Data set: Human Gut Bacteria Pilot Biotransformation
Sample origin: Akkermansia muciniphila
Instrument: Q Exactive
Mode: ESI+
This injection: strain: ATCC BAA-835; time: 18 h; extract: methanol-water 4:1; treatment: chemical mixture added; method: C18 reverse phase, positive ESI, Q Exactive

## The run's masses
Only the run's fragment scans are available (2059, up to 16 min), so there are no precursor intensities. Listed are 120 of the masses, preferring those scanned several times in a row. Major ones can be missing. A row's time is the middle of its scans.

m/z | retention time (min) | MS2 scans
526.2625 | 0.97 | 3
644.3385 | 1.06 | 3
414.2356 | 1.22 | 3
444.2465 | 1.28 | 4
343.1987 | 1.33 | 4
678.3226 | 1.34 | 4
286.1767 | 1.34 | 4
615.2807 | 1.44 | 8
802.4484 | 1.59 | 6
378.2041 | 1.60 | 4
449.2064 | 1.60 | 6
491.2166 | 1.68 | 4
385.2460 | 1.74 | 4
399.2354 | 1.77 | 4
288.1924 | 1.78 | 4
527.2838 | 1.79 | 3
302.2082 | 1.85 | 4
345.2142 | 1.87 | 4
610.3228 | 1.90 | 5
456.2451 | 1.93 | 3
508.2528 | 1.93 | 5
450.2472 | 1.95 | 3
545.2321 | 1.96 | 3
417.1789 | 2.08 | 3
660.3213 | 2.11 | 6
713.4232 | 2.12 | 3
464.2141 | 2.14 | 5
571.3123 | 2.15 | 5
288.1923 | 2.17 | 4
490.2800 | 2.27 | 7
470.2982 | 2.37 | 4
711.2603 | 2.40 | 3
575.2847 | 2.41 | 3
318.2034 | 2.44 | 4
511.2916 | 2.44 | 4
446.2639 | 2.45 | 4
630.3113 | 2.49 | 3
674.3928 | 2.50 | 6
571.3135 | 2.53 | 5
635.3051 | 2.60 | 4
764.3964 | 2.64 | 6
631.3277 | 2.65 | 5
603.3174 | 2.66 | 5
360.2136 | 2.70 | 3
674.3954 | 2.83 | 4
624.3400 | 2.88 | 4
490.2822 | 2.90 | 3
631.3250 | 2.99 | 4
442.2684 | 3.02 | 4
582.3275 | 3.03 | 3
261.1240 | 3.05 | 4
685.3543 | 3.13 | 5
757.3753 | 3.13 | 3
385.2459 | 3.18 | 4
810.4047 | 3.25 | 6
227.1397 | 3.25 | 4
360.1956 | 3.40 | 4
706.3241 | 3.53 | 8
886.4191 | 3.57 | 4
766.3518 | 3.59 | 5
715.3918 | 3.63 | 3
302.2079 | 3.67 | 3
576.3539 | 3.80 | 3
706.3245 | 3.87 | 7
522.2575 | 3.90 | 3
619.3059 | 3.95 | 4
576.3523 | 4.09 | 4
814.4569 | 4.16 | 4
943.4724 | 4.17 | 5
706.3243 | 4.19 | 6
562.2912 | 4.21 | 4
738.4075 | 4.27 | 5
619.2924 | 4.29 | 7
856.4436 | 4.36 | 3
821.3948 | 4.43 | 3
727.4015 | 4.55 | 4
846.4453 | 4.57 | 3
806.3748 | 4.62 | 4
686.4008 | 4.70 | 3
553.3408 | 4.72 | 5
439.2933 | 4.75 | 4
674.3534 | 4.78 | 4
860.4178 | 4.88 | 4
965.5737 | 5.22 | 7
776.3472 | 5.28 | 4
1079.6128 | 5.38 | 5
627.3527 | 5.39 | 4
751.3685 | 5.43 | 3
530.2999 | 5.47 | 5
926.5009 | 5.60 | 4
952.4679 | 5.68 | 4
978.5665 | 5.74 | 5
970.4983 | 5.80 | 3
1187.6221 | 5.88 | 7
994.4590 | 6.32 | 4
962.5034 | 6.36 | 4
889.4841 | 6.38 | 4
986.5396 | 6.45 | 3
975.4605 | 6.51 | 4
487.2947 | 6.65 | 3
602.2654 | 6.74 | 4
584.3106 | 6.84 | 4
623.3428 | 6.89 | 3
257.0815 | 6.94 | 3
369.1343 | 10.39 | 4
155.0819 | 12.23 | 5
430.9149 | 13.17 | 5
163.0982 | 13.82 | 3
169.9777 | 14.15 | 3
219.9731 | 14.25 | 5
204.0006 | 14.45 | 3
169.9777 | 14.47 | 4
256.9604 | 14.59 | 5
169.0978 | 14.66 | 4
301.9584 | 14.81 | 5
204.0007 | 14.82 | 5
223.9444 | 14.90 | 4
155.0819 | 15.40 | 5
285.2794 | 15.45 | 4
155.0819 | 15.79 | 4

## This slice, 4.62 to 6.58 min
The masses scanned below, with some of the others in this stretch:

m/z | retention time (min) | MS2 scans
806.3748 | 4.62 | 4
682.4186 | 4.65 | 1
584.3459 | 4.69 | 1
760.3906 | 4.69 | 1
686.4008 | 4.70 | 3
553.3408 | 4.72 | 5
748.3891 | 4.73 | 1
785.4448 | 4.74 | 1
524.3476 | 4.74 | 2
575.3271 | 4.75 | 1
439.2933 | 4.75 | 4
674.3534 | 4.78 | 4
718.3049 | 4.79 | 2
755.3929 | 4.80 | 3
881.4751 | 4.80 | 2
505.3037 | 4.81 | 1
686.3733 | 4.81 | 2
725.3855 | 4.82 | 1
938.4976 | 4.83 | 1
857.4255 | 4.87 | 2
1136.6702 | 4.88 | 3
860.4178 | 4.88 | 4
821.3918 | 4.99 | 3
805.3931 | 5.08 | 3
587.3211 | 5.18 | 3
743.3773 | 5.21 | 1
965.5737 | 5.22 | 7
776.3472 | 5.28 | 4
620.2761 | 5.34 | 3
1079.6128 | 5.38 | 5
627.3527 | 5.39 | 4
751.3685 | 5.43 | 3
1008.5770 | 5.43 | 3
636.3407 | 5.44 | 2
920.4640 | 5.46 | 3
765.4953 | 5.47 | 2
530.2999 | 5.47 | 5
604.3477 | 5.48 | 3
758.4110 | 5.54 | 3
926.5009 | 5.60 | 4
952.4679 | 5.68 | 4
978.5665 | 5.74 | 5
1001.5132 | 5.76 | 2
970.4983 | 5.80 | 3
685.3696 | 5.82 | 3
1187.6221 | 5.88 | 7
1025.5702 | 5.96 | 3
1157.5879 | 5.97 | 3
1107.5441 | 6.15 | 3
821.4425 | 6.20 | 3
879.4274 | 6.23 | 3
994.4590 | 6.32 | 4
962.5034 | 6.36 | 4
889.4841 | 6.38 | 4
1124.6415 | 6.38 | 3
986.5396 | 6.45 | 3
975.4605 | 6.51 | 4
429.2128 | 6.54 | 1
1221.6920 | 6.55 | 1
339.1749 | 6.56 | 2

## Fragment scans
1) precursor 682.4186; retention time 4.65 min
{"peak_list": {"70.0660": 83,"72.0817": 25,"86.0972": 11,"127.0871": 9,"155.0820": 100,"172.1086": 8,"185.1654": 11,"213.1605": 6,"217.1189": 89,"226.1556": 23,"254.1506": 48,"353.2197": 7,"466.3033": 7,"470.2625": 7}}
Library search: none. No confident formula. By mass alone: 172.1086 C7H14N3O2+, 155.0820 C7H11N2O2+, 127.0871 C6H11N2O+, 86.0972 C5H12N+.

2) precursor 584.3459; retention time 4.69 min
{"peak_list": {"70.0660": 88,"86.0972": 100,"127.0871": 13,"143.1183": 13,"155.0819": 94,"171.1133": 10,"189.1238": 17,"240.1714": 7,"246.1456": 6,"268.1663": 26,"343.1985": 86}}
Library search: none. No confident formula. By mass alone: 171.1133 C8H15N2O2+, 155.0819 C7H11N2O2+, 143.1183 C7H15N2O+, 127.0871 C6H11N2O+, 86.0972 C5H12N+.

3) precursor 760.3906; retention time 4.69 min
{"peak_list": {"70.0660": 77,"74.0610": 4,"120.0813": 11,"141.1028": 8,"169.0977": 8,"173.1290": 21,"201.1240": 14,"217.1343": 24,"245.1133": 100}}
Tentative composition C36H54N7O11+.
Fragment ions: 245.1133 = C10H17N2O5+; 217.1343 = C13H17N2O+; 201.1240 = C9H17N2O3+; 173.1290 = C8H17N2O2+; 169.0977 = C8H13N2O2+; 141.1028 = C7H13N2O+; 120.0813 = C8H10N+; 74.0610 = C3H8NO+; 70.0660 = C4H8N+

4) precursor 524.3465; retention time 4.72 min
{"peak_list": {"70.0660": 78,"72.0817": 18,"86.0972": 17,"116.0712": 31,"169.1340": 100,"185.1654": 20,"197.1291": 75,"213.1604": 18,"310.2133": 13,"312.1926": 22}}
[M+H]+ of C26H45N5O6; a weak lead is CC(C)CC(NC(=O)C(N)C(C)C)C(=O)N1CCCC1C(=O)NC(C(=O)N1CCCC1C(=O)O)C(C)C or something close to it. Class: Polypeptides.
Fragment ions: 312.1926 = C15H26N3O4+; 310.2133 = C16H28N3O3+; 213.1604 = C11H21N2O2+; 197.1291 = C10H17N2O2+; 185.1654 = C10H21N2O+; 169.1340 = C9H17N2O+; 116.0712 = C5H10NO2+; 86.0972 = C5H12N+; 72.0817 = C4H10N+; 70.0660 = C4H8N+

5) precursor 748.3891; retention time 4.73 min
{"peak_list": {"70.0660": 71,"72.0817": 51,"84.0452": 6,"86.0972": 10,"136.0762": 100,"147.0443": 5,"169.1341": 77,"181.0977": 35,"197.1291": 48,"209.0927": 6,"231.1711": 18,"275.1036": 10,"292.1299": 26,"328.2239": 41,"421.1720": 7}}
[M+H]+ of C35H53N7O11; a weak lead is CC(C)CC(NC(=O)C(NC(=O)C1CCCN1C(=O)C(CCC(=O)O)NC(=O)C(CCC(N)=O)NC(=O)C(N)Cc1ccc(O)cc1)C(C)C)C(=O)O or something close to it. Class: Carboxylic acids and derivatives.
Fragment ions: 328.2239 = C16H30N3O4+; 292.1299 = C14H18N3O4+; 275.1036 = C14H15N2O4+; 231.1711 = C11H23N2O3+; 209.0927 = C10H13N2O3+; 197.1291 = C10H17N2O2+; 181.0977 = C9H13N2O2+; 169.1341 = C9H17N2O+; 147.0443 = C9H7O2+; 136.0762 = C8H10NO+; 86.0972 = C5H12N+; 84.0452 = C4H6NO+; 72.0817 = C4H10N+; 70.0660 = C4H8N+

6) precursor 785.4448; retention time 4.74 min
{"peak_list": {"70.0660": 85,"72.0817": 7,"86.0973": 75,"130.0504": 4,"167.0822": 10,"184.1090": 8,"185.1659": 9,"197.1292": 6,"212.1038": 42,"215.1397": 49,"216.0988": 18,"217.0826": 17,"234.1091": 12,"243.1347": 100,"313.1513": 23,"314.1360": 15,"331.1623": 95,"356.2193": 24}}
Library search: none. No confident formula. By mass alone: 167.0822 C8H11N2O2+, 86.0973 C5H12N+.

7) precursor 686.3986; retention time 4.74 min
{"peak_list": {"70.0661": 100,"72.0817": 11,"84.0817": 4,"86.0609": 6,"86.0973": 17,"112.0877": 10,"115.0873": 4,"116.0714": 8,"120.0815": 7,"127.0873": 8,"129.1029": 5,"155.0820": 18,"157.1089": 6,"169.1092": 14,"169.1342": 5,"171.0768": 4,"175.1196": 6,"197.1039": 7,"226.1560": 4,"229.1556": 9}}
Tentative composition C33H52N9O7+. This scan alone may not settle the call.
Fragment ions: 229.1556 = C11H21N2O3+; 226.1560 = C11H20N3O2+; 197.1039 = C8H13N4O2+; 175.1196 = C6H15N4O2+; 171.0768 = C7H11N2O3+; 169.1342 = C9H17N2O+; 169.1092 = C7H13N4O+; 157.1089 = C6H13N4O+; 155.0820 = C7H11N2O2+; 129.1029 = C6H13N2O+; 127.0873 = C6H11N2O+; 120.0815 = C8H10N+; 116.0714 = C5H10NO2+; 115.0873 = C5H11N2O+; 112.0877 = C5H10N3+; 86.0973 = C5H12N+; 86.0609 = C4H8NO+; 84.0817 = C5H10N+; 72.0817 = C4H10N+; 70.0661 = C4H8N+

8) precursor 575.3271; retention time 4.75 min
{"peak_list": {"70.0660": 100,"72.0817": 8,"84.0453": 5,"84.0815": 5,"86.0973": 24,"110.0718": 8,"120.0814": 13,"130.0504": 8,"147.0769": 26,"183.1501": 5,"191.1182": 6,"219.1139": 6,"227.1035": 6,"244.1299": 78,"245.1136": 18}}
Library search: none. No confident formula. By mass alone: 147.0769 C5H11N2O3+, 130.0504 C5H8NO3+, 120.0814 C8H10N+, 110.0718 C5H8N3+, 86.0973 C5H12N+, 84.0815 C5H10N+.

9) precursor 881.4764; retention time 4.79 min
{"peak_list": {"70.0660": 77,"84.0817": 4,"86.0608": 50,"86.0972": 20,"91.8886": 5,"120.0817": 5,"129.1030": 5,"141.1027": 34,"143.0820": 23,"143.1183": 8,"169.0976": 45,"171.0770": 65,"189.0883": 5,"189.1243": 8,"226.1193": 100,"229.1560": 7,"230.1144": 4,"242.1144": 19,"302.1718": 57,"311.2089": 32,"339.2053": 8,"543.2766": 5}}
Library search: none. No confident formula. By mass alone: 171.0770 C7H11N2O3+, 169.0976 C8H13N2O2+, 143.1183 C7H15N2O+, 143.0820 C6H11N2O2+, 141.1027 C7H13N2O+, 129.1030 C6H13N2O+, 86.0972 C5H12N+, 86.0608 C4H8NO+.

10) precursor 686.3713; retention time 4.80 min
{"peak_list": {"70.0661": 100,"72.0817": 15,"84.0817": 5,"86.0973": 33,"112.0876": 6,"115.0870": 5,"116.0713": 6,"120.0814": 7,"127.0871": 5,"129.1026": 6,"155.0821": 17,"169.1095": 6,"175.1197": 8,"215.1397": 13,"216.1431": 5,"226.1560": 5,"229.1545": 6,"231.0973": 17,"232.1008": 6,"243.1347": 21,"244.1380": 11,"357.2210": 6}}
Tentative composition C30H52N7O11+. Another ion of the same compound would help confirm this.
Fragment ions: 243.1347 = C11H19N2O4+; 231.0973 = C7H13N5O4+•; 226.1560 = C11H20N3O2+; 215.1397 = C10H19N2O3+; 175.1197 = C6H15N4O2+; 169.1095 = C7H13N4O+; 155.0821 = C7H11N2O2+; 129.1026 = C6H13N2O+; 127.0871 = C6H11N2O+; 120.0814 = C8H10N+; 116.0713 = C5H10NO2+; 115.0870 = C5H11N2O+; 112.0876 = C5H10N3+; 86.0973 = C5H12N+; 84.0817 = C5H10N+; 72.0817 = C4H10N+; 70.0661 = C4H8N+

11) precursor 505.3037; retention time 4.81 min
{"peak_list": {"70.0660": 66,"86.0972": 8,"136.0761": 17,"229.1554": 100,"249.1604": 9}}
[M+H]+ of C26H40N4O6; a weak lead is CCC(C)C(NC(=O)C1CCCN1C(=O)C(NC(=O)C(N)Cc1ccc(O)cc1)C(C)CC)C(=O)O or something close to it.
Fragment ions: 249.1604 = C14H21N2O2+; 229.1554 = C11H21N2O3+; 136.0761 = C8H10NO+; 86.0972 = C5H12N+; 70.0660 = C4H8N+

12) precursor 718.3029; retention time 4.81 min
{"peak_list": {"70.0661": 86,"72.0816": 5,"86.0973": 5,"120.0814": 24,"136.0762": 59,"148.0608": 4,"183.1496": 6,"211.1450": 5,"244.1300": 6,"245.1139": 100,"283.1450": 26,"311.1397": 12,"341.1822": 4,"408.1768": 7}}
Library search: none. No confident formula. By mass alone: 136.0762 C8H10NO+, 120.0814 C8H10N+.

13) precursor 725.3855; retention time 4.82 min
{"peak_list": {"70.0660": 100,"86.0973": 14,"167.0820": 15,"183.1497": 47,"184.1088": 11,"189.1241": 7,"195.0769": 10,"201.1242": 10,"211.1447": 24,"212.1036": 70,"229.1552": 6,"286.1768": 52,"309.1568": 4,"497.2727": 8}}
Tentative composition C32H53N8O11+.
Fragment ions: 309.1568 = C14H21N4O4+; 286.1768 = C13H24N3O4+; 229.1552 = C11H21N2O3+; 212.1036 = C9H14N3O3+; 211.1447 = C11H19N2O2+; 201.1242 = C9H17N2O3+; 195.0769 = C9H11N2O3+; 189.1241 = C8H17N2O3+; 184.1088 = C8H14N3O2+; 183.1497 = C10H19N2O+; 167.0820 = C8H11N2O2+; 86.0973 = C5H12N+; 70.0660 = C4H8N+

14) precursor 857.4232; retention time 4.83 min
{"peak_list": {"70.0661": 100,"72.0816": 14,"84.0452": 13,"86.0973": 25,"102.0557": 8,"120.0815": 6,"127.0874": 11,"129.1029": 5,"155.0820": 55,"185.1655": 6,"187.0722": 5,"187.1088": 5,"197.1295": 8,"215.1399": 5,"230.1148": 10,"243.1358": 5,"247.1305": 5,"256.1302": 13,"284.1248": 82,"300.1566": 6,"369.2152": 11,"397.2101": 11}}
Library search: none. No confident formula. By mass alone: 155.0820 C7H11N2O2+, 127.0874 C6H11N2O+, 120.0815 C8H10N+, 102.0557 C4H8NO2+, 86.0973 C5H12N+, 84.0452 C4H6NO+, 72.0816 C4H10N+.

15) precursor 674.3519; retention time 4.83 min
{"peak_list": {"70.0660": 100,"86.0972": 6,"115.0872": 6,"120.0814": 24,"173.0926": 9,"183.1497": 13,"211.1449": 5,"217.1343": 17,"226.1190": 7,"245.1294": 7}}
[M+H]+ of C32H47N7O9; a weak lead is CC(C)C(NC(=O)C(CO)NC(=O)C(CCC(N)=O)NC(=O)C1CCCN1C(=O)C1CCCN1C(=O)C(N)Cc1ccccc1)C(=O)O or something close to it.
Fragment ions: 245.1294 = C14H17N2O2+; 226.1190 = C10H16N3O3+; 217.1343 = C13H17N2O+; 211.1449 = C11H19N2O2+; 183.1497 = C10H19N2O+; 173.0926 = C7H13N2O3+; 120.0814 = C8H10N+; 115.0872 = C5H11N2O+; 86.0972 = C5H12N+; 70.0660 = C4H8N+

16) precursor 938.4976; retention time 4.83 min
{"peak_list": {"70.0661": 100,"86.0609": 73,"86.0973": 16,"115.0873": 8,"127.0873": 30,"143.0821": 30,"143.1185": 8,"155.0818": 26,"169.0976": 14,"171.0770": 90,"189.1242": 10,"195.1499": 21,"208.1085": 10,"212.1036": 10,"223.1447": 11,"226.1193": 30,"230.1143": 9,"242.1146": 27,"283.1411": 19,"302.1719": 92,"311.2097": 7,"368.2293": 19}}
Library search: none. No confident formula. By mass alone: 171.0770 C7H11N2O3+, 169.0976 C8H13N2O2+, 155.0818 C7H11N2O2+, 143.1185 C7H15N2O+, 143.0821 C6H11N2O2+, 127.0873 C6H11N2O+, 115.0873 C5H11N2O+, 86.0973 C5H12N+, 86.0609 C4H8NO+.

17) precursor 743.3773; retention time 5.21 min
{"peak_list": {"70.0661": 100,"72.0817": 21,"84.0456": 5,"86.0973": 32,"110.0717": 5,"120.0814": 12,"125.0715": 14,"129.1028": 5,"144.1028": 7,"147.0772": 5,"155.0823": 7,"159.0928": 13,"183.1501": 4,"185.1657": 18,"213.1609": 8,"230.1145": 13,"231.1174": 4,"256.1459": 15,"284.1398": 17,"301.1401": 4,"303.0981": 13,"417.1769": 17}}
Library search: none. No confident formula. By mass alone: 159.0928 C10H11N2+, 155.0823 C7H11N2O2+, 144.1028 C7H14NO2+, 129.1028 C6H13N2O+, 125.0715 C6H9N2O+, 120.0814 C8H10N+, 110.0717 C5H8N3+, 86.0973 C5H12N+.

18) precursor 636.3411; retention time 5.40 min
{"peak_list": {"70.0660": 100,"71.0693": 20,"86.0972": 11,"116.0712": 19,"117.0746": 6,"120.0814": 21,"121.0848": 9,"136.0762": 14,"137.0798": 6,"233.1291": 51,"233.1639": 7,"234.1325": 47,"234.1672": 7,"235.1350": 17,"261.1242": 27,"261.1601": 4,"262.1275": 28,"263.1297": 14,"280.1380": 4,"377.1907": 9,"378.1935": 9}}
C34H46N5O7+; most likely C34H45N5O7 as [M+H]+. No structure assigned. This scan alone may not settle the call.
Fragment ions: 261.1601 = C15H21N2O2+; 261.1242 = C14H17N2O3+; 233.1291 = C13H17N2O2+; 136.0762 = C8H10NO+; 120.0814 = C8H10N+; 116.0712 = C5H10NO2+; 86.0972 = C5H12N+; 70.0660 = C4H8N+

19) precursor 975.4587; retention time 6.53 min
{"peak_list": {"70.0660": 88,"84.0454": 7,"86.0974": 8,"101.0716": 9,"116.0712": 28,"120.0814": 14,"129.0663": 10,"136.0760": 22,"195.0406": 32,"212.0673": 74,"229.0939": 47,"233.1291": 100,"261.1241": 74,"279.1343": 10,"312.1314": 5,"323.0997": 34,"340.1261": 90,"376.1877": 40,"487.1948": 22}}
Tentative composition C47H63N10O13+. Class: Polypeptides.
Fragment ions: 376.1877 = C19H26N3O5+; 312.1314 = C12H18N5O5+; 279.1343 = C14H19N2O4+; 261.1241 = C14H17N2O3+; 233.1291 = C13H17N2O2+; 229.0939 = C8H13N4O4+; 212.0673 = C8H10N3O4+; 195.0406 = C8H7N2O4+; 136.0760 = C8H10NO+; 129.0663 = C5H9N2O2+; 120.0814 = C8H10N+; 116.0712 = C5H10NO2+; 101.0716 = C4H9N2O+; 86.0974 = C5H12N+; 84.0454 = C4H6NO+; 70.0660 = C4H8N+

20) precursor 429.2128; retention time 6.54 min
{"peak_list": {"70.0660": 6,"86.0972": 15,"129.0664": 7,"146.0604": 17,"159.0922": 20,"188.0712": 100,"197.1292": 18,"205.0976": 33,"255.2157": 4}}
C22H29N4O5+; most likely C22H28N4O5 as [M+H]+. No structure assigned.
Fragment ions: 205.0976 = C11H13N2O2+; 197.1292 = C10H17N2O2+; 188.0712 = C11H10NO2+; 159.0922 = C10H11N2+; 146.0604 = C9H8NO+; 129.0664 = C5H9N2O2+; 86.0972 = C5H12N+; 70.0660 = C4H8N+
Chance of each structure for C22H28N4O5 [M+H]+: CCC(C)C(NC(=O)C1CCC(=O)N1)C(=O)NC(Cc1c[nH]c2ccccc12)C(=O)O (in silico) (14%); none of these (86%)

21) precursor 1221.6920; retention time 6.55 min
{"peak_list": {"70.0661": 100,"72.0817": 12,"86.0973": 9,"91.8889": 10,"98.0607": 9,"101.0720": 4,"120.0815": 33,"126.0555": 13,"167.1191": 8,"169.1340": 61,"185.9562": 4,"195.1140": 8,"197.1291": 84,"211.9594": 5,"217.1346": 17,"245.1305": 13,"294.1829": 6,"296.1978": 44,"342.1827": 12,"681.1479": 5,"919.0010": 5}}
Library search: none. No confident formula. By mass alone: 169.1340 C9H17N2O+, 167.1191 C9H15N2O+, 126.0555 C6H8NO2+, 120.0815 C8H10N+, 98.0607 C5H8NO+, 86.0973 C5H12N+.

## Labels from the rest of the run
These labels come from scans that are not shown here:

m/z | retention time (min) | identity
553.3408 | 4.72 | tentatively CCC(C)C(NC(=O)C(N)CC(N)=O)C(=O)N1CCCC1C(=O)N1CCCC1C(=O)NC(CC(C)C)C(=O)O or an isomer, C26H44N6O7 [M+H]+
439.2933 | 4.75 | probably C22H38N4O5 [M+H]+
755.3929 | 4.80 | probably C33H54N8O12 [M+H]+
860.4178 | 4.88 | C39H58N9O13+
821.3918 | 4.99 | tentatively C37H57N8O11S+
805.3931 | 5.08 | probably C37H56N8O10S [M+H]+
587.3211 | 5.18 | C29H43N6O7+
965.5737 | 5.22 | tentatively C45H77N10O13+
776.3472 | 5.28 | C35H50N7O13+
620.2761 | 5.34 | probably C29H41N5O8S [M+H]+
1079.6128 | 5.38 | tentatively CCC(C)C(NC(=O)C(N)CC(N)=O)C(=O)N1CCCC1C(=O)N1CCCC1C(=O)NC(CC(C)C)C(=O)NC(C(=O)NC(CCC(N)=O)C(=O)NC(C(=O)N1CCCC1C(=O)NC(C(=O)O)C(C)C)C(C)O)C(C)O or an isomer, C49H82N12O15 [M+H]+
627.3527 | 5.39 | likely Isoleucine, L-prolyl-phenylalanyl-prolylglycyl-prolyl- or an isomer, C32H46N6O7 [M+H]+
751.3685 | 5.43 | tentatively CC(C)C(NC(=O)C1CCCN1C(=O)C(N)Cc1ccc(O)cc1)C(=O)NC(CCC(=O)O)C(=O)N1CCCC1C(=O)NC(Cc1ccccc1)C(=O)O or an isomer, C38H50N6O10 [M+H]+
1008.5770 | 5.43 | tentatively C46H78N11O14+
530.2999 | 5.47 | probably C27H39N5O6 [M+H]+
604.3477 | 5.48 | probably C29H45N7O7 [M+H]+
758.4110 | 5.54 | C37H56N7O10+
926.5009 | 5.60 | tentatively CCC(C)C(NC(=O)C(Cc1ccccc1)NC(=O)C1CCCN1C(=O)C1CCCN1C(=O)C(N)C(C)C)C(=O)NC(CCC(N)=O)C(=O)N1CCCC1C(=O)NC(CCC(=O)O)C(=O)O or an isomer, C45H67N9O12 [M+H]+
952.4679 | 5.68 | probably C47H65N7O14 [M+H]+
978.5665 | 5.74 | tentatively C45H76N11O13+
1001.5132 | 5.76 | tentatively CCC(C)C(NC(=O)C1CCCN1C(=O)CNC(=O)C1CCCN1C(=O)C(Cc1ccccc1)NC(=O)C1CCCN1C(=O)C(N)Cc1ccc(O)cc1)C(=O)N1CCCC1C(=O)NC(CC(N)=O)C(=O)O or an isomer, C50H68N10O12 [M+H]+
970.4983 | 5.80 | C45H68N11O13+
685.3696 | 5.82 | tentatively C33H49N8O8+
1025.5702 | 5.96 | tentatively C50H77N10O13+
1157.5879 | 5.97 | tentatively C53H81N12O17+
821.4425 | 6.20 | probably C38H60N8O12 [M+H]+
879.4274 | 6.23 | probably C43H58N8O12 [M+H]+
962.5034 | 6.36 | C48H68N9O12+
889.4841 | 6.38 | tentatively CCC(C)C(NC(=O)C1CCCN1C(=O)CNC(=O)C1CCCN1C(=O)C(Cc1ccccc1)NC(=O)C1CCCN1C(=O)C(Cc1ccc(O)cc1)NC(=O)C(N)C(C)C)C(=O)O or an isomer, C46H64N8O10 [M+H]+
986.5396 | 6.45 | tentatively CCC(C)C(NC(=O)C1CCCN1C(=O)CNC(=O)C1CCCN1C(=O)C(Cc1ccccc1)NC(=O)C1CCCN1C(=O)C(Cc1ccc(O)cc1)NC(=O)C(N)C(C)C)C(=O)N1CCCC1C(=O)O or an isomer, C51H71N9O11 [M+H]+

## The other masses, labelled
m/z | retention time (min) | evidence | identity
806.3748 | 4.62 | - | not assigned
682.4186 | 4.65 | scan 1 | not assigned
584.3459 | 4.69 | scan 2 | not assigned
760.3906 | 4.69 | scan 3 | tentatively C36H54N7O11+
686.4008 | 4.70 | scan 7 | tentatively C33H52N9O7+
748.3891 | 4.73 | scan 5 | tentatively CC(C)CC(NC(=O)C(NC(=O)C1CCCN1C(=O)C(CCC(=O)O)NC(=O)C(CCC(N)=O)NC(=O)C(N)Cc1ccc(O)cc1)C(C)C)C(=O)O or an isomer, C35H53N7O11 [M+H]+
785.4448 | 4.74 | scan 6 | not assigned
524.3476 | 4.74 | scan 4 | tentatively CC(C)CC(NC(=O)C(N)C(C)C)C(=O)N1CCCC1C(=O)NC(C(=O)N1CCCC1C(=O)O)C(C)C or an isomer, C26H45N5O6 [M+H]+
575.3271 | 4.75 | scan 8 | not assigned
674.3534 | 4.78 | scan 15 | tentatively CC(C)C(NC(=O)C(CO)NC(=O)C(CCC(N)=O)NC(=O)C1CCCN1C(=O)C1CCCN1C(=O)C(N)Cc1ccccc1)C(=O)O or an isomer, C32H47N7O9 [M+H]+
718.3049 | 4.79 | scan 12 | not assigned
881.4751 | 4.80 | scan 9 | not assigned
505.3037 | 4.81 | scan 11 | tentatively CCC(C)C(NC(=O)C1CCCN1C(=O)C(NC(=O)C(N)Cc1ccc(O)cc1)C(C)CC)C(=O)O or an isomer, C26H40N4O6 [M+H]+
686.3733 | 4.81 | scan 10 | tentatively C30H52N7O11+
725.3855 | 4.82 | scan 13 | tentatively C32H53N8O11+
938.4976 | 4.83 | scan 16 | not assigned
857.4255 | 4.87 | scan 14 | not assigned
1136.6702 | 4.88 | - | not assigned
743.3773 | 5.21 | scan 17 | not assigned
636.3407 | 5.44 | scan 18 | probably C34H45N5O7 [M+H]+
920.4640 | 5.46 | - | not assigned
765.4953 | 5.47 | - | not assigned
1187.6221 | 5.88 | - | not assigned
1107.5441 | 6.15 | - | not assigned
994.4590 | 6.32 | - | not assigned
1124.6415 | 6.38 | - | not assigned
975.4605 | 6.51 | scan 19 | tentatively C47H63N10O13+
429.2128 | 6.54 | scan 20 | probably C22H28N4O5 [M+H]+
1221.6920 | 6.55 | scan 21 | not assigned
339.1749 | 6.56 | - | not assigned